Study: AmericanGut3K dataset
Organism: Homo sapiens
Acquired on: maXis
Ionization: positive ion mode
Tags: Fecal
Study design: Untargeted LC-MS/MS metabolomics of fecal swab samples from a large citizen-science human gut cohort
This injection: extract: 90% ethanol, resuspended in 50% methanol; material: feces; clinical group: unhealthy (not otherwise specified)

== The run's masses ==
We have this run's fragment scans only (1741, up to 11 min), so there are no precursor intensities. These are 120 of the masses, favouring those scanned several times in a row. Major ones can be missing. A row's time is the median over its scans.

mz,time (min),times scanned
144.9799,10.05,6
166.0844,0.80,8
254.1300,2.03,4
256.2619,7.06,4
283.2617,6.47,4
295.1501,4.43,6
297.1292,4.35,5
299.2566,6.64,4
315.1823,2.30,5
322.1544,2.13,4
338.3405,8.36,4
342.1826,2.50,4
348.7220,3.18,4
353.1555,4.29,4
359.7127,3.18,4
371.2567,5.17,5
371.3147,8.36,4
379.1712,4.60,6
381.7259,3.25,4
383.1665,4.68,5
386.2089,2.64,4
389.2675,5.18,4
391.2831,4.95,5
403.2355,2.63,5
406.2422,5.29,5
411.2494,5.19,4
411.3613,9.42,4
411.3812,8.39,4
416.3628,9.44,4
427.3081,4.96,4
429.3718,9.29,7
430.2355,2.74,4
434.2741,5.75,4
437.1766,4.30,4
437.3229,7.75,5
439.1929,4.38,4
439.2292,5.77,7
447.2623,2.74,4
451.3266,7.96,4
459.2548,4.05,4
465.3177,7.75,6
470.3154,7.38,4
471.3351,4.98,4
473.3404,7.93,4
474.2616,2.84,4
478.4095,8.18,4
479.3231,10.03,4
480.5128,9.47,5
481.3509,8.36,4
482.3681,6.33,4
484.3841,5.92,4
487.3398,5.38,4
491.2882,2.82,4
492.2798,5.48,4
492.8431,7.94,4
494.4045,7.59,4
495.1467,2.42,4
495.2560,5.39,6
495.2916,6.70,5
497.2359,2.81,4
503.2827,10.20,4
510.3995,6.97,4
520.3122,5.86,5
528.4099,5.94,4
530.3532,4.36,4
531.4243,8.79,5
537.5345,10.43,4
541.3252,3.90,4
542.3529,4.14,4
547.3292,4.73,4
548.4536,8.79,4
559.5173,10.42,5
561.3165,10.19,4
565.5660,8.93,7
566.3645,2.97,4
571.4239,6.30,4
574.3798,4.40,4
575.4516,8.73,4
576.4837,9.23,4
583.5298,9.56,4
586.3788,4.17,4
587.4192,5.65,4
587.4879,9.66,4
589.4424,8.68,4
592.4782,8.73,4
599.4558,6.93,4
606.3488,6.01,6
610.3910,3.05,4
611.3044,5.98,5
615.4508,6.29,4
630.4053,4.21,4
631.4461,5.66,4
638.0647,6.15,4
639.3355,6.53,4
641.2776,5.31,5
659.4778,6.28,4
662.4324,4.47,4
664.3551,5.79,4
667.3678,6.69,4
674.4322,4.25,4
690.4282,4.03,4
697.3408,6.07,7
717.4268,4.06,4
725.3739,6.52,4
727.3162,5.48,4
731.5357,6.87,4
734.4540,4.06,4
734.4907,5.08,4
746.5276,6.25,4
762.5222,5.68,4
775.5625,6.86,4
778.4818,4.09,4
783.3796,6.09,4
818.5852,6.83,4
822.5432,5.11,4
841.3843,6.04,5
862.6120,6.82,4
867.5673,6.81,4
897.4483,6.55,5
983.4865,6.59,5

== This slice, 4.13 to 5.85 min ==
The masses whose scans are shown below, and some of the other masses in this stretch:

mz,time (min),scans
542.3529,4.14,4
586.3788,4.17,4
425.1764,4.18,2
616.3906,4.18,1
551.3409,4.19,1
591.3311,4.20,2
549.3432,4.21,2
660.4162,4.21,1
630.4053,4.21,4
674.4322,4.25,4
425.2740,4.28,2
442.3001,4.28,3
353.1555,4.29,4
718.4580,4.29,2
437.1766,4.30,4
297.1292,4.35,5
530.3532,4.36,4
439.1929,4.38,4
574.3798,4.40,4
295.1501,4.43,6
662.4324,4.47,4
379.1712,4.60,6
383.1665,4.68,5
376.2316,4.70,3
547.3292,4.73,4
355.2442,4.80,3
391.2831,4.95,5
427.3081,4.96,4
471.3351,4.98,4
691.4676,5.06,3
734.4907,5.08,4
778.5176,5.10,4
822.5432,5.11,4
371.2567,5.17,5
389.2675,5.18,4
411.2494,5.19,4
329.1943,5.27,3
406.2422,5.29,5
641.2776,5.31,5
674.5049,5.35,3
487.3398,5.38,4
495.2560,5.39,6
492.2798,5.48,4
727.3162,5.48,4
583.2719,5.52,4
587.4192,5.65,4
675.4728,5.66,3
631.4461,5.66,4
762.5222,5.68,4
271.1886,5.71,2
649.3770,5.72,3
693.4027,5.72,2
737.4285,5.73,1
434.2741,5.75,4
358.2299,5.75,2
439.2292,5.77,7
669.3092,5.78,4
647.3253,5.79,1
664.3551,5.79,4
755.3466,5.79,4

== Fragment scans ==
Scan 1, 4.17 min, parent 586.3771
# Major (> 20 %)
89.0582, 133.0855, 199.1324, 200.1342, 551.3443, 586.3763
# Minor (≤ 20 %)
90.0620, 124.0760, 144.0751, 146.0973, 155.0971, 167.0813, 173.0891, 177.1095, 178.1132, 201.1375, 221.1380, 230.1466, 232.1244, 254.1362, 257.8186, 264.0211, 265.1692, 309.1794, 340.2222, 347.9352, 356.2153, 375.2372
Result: Likely formula C27H52O12 ([M+NH4]+, ion C27H56NO12+). A better scan would help confirm this.
Annotated peaks:
586.3763: precursor
551.3443: C27H51O11+ loss of H2O + NH3
221.1380: C10H21O5+
199.1324: C11H19O3+

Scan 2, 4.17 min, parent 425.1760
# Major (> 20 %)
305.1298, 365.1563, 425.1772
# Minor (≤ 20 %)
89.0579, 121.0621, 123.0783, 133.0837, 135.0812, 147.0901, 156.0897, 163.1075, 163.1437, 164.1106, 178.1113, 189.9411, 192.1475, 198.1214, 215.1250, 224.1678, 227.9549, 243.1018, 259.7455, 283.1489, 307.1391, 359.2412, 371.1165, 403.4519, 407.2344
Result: Small ions: 163.1437 C7H19N2O2+.

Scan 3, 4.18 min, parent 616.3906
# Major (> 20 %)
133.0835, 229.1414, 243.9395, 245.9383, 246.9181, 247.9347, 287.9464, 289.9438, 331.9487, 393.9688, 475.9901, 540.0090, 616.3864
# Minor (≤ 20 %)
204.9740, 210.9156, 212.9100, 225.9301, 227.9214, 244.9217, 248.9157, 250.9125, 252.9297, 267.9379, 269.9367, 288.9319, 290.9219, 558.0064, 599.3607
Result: Ion formula probably C28H58NO13+. A better scan would help confirm this. Much of the strong signal is not assigned to this ion.

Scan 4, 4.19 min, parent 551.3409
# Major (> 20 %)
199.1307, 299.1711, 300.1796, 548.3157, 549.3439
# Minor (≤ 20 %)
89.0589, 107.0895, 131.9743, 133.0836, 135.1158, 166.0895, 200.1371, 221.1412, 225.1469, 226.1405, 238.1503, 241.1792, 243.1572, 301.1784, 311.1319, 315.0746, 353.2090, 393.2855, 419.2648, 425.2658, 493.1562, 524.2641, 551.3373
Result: Small ions: 135.1158 C10H15+, 89.0589 C4H9O2+.

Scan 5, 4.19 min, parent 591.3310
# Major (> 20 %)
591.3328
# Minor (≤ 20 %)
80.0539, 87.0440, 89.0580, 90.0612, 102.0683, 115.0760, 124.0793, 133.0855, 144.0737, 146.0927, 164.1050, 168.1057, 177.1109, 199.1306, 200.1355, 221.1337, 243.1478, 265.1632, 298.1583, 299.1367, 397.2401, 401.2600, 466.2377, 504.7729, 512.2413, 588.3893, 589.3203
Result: Appears at about the same time as scan 1, and together they fit one molecule, C27H52O12, as [M+NH4]+ there and [M+Na]+ here. Without that clue: Small ions: 115.0760 C6H11O2+, 87.0440 C4H7O2+.

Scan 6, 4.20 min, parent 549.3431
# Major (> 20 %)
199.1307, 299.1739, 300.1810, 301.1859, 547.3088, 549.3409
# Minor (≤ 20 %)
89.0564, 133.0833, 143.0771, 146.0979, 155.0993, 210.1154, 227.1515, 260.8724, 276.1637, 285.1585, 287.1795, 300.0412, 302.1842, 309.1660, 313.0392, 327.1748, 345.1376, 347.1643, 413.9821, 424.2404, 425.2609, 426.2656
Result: Likely formula C32H44N4O4 ([M+H]+, ion C32H45N4O4+). A better scan would help confirm this.
Annotated peaks:
549.3409: precursor
424.2404: C30H32O2+•
347.1643: C23H23O3+
327.1748: C24H23O+
300.1810: C18H24N2O2+•
299.1739: C18H23N2O2+
287.1795: C22H23+
285.1585: C17H21N2O2+

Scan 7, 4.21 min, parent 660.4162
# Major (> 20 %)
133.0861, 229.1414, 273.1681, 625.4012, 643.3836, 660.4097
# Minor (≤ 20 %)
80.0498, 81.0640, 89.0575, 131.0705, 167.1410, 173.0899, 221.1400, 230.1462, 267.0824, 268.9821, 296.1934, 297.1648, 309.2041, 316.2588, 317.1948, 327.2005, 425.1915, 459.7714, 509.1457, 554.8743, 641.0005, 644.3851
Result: Small ions: 131.0705 C6H11O3+, 80.0498 C5H6N+.

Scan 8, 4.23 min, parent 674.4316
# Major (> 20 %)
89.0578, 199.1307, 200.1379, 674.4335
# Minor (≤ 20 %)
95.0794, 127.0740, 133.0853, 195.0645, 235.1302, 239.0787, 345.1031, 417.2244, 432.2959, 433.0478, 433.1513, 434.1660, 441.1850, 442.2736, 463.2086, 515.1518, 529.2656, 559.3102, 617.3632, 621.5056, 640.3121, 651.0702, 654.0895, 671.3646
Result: Ion formula probably C31H64NO14+. A better scan would help confirm this. Much of the strong signal is not assigned to this ion.

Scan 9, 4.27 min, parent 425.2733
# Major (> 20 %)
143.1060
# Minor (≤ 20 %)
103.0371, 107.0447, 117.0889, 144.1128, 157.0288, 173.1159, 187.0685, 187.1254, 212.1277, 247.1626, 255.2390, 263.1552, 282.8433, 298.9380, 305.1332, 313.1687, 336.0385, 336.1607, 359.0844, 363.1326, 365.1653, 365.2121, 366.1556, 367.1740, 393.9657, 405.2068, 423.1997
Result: Ion formula probably C20H41O9+. A better scan would help confirm this.
Annotated peaks:
143.1060: C8H15O2+

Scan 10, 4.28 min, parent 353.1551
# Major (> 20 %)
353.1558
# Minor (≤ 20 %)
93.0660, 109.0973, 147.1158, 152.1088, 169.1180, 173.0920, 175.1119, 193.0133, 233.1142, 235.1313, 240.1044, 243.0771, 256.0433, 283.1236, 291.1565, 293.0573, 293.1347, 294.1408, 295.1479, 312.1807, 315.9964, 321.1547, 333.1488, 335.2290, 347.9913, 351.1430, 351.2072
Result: Ion formula probably C16H26NaO7+. A better scan would help confirm this.
Annotated peaks:
353.1558: precursor
293.1347: C14H22NaO5+ loss of C2H4O2
291.1565: C15H24NaO4+ loss of CH2O3
233.1142: C12H18NaO3+
175.1119: C12H15O+
147.1158: C11H15+

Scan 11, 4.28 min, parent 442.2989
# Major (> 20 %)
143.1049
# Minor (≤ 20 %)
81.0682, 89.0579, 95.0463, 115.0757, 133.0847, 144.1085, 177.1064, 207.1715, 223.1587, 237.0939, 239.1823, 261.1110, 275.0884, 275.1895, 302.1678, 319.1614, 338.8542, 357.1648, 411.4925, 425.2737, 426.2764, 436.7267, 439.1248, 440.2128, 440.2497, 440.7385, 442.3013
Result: Ion formula probably C20H44NO9+. Another ion of the same compound would help confirm this. Much of the strong signal is not assigned to this ion.

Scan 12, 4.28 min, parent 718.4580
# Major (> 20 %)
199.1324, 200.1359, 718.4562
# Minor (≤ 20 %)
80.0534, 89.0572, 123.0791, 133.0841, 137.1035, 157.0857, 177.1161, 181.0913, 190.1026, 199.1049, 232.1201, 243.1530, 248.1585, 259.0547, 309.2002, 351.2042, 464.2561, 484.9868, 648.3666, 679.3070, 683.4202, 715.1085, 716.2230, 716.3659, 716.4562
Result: Ion formula probably C33H68NO15+. A better scan would help confirm this.
Annotated peaks:
718.4562: precursor
683.4202: C33H63O14+ loss of H2O + NH3
199.1324: C11H19O3+
157.0857: C8H13O3+

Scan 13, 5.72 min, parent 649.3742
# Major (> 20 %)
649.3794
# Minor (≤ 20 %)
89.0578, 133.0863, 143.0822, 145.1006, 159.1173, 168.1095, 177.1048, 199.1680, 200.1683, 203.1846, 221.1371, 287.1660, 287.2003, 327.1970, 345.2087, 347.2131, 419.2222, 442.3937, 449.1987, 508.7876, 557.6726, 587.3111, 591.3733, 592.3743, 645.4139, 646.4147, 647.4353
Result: Ion formula probably C30H58NaO13+. A better scan would help confirm this.

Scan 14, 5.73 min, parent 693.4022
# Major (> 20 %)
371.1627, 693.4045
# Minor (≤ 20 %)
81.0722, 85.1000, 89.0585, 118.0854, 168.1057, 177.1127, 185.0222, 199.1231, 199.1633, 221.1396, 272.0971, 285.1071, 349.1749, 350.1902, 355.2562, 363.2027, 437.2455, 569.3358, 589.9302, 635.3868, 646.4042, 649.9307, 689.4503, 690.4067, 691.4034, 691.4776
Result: Ion formula probably C32H62NaO14+. Another ion of the same compound would help confirm this.

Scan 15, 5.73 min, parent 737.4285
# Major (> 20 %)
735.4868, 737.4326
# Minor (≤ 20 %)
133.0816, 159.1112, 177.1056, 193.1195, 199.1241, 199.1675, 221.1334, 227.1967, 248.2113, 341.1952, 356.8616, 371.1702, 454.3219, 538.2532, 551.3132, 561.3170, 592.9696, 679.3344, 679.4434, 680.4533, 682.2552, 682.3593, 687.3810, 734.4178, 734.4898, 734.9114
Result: The ion is C34H66NaO15+. Another ion of the same compound would help confirm this.

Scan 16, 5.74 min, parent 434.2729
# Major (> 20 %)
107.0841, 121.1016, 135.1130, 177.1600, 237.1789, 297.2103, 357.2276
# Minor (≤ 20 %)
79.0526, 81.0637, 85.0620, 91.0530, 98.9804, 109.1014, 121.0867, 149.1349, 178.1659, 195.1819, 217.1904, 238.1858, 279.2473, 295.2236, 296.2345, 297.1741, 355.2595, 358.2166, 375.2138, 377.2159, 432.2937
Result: The ion is C21H40NO8+. A better scan would help confirm this. Much of the strong signal is not assigned to this ion.

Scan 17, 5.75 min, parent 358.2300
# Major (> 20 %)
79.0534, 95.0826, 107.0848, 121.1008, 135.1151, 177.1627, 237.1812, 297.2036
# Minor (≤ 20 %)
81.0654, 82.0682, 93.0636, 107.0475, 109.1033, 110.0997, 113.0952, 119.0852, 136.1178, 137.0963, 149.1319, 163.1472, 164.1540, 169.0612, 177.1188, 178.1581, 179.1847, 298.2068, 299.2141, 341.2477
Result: Small ions: 163.1472 C12H19+, 149.1319 C11H17+, 137.0963 C9H13O+, 121.1008 C9H13+, 119.0852 C9H11+, 107.0848 C8H11+, 79.0534 C6H7+.

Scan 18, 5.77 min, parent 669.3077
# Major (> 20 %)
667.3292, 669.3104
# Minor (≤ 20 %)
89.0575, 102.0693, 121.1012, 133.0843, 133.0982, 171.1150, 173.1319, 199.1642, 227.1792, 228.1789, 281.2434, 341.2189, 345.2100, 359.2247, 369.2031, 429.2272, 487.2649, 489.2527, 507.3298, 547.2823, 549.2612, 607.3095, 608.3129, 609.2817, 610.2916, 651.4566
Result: Ion formula probably C31H50NaO14+. A better scan would help confirm this.

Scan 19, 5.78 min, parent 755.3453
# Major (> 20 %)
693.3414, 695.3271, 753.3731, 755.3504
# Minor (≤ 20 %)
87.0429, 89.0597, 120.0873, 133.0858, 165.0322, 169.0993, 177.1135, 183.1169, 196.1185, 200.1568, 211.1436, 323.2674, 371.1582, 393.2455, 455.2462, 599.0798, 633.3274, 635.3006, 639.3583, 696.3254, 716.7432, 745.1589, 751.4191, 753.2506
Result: Small ions: 89.0597 C4H9O2+, 87.0429 C4H7O2+.

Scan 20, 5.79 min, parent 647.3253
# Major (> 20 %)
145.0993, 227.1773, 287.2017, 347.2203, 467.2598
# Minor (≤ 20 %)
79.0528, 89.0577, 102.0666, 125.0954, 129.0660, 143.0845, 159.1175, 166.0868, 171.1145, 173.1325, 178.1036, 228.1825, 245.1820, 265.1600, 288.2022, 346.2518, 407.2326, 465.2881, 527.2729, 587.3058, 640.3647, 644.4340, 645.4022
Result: Ion formula probably C31H51O14+. Another ion of the same compound would help confirm this.

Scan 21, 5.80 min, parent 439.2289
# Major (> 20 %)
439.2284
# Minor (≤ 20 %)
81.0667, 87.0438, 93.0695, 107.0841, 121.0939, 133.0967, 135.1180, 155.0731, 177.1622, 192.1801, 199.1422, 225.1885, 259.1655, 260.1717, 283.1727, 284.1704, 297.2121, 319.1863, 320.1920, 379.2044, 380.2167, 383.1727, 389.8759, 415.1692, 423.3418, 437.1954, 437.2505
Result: Ion formula probably C21H36NaO8+. A better scan would help confirm this.

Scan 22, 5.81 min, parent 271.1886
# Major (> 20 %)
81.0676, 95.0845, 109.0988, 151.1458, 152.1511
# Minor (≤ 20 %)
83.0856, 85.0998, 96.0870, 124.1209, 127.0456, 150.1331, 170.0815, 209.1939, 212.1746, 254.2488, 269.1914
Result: Ion formula probably C15H27O4+. A better scan would help confirm this. Much of the strong signal is not assigned to this ion.

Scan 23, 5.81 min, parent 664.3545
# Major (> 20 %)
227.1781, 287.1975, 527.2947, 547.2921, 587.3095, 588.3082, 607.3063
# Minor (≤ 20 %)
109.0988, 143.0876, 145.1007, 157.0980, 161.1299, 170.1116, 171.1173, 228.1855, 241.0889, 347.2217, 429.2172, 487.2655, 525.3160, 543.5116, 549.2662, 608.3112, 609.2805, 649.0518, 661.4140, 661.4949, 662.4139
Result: Ion formula probably C31H54NO14+. Another ion of the same compound would help confirm this.
Annotated peaks:
549.2662: C29H41O10+
487.2655: C28H39O7+
347.2217: C21H31O4+
228.1855: C17H24+•
227.1781: C17H23+
171.1173: C13H15+
145.1007: C11H13+

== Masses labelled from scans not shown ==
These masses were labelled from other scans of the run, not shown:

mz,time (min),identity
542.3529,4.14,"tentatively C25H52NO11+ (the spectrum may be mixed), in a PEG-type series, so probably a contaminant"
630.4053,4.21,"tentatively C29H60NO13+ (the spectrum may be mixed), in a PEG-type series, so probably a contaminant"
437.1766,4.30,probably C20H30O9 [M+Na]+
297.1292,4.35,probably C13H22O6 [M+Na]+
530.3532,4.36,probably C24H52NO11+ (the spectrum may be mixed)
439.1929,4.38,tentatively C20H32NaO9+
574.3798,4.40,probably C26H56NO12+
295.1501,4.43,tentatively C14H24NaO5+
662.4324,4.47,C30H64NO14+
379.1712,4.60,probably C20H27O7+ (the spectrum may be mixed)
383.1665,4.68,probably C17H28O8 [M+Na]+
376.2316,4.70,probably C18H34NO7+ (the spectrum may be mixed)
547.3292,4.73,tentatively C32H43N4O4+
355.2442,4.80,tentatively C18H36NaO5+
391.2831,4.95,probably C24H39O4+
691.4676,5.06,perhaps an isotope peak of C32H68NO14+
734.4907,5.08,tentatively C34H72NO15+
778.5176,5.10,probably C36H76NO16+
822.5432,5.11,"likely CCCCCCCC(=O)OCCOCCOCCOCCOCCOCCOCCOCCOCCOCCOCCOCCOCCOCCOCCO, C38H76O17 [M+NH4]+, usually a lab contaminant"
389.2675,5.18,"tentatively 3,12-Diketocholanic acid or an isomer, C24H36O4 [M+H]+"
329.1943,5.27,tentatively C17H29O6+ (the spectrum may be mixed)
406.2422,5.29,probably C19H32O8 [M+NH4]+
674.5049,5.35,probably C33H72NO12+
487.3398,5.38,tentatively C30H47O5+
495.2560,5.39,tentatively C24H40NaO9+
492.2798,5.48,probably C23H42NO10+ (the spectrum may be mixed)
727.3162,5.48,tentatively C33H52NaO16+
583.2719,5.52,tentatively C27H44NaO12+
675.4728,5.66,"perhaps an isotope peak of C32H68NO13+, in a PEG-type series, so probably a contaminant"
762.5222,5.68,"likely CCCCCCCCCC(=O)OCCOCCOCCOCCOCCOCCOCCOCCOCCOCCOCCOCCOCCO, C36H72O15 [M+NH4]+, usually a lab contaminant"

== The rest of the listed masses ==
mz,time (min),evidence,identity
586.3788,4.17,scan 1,"probably C27H52O12 [M+NH4]+, in a PEG-type series, so probably a contaminant"
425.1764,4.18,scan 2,no label
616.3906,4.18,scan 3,tentatively C28H58NO13+ (the spectrum may be mixed)
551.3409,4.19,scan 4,no label
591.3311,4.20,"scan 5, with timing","probably [M+Na]+ of the molecule that gives 586.3788 (C27H52O12), in a PEG-type series, so probably a contaminant"
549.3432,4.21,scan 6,probably C32H44N4O4 [M+H]+
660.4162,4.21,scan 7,no label
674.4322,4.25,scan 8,"tentatively C31H64NO14+ (the spectrum may be mixed), in a PEG-type series, so probably a contaminant"
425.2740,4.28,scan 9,tentatively C20H41O9+
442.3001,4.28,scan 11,tentatively C20H44NO9+ (the spectrum may be mixed)
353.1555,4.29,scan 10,tentatively C16H26NaO7+
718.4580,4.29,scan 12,"tentatively C33H68NO15+, in a PEG-type series, so probably a contaminant"
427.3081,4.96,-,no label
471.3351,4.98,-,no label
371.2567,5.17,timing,"probably [M+H-H2O]+ of the molecule that gives 389.2675 (tentatively 3,12-Diketocholanic acid or an isomer)"
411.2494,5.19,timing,"probably [M+Na]+ of the molecule that gives 389.2675 (tentatively 3,12-Diketocholanic acid or an isomer)"
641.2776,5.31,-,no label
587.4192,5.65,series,"probably a PEG-type polymer or detergent, one of a series 44.026 Da apart in neutral mass"
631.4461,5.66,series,"probably a PEG-type polymer or detergent, one of a series 44.026 Da apart in neutral mass"
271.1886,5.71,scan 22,tentatively C15H27O4+ (the spectrum may be mixed)
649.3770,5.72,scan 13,"tentatively C30H58NaO13+, in a PEG-type series, so probably a contaminant"
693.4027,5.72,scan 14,"tentatively C32H62NaO14+, in a PEG-type series, so probably a contaminant"
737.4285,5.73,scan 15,"probably C34H66NaO15+, in a PEG-type series, so probably a contaminant"
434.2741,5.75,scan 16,probably C21H40NO8+ (the spectrum may be mixed)
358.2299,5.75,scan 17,no label
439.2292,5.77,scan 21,tentatively C21H36NaO8+
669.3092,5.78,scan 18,tentatively C31H50NaO14+
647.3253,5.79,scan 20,tentatively C31H51O14+
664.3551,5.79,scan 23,tentatively C31H54NO14+
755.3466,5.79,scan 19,no label

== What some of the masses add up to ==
- At 4.17 min, 2 masses probably come from one molecule, C27H52O12, in a PEG-type series, so probably a contaminant: 586.3788 [M+NH4]+ and 591.3311 [M+Na]+.
- At 5.18 min, 3 masses probably come from one molecule, tentatively 3,12-Diketocholanic acid or an isomer (C24H36O4): 389.2675 [M+H]+, 411.2494 [M+Na]+ and 371.2567 [M+H-H2O]+.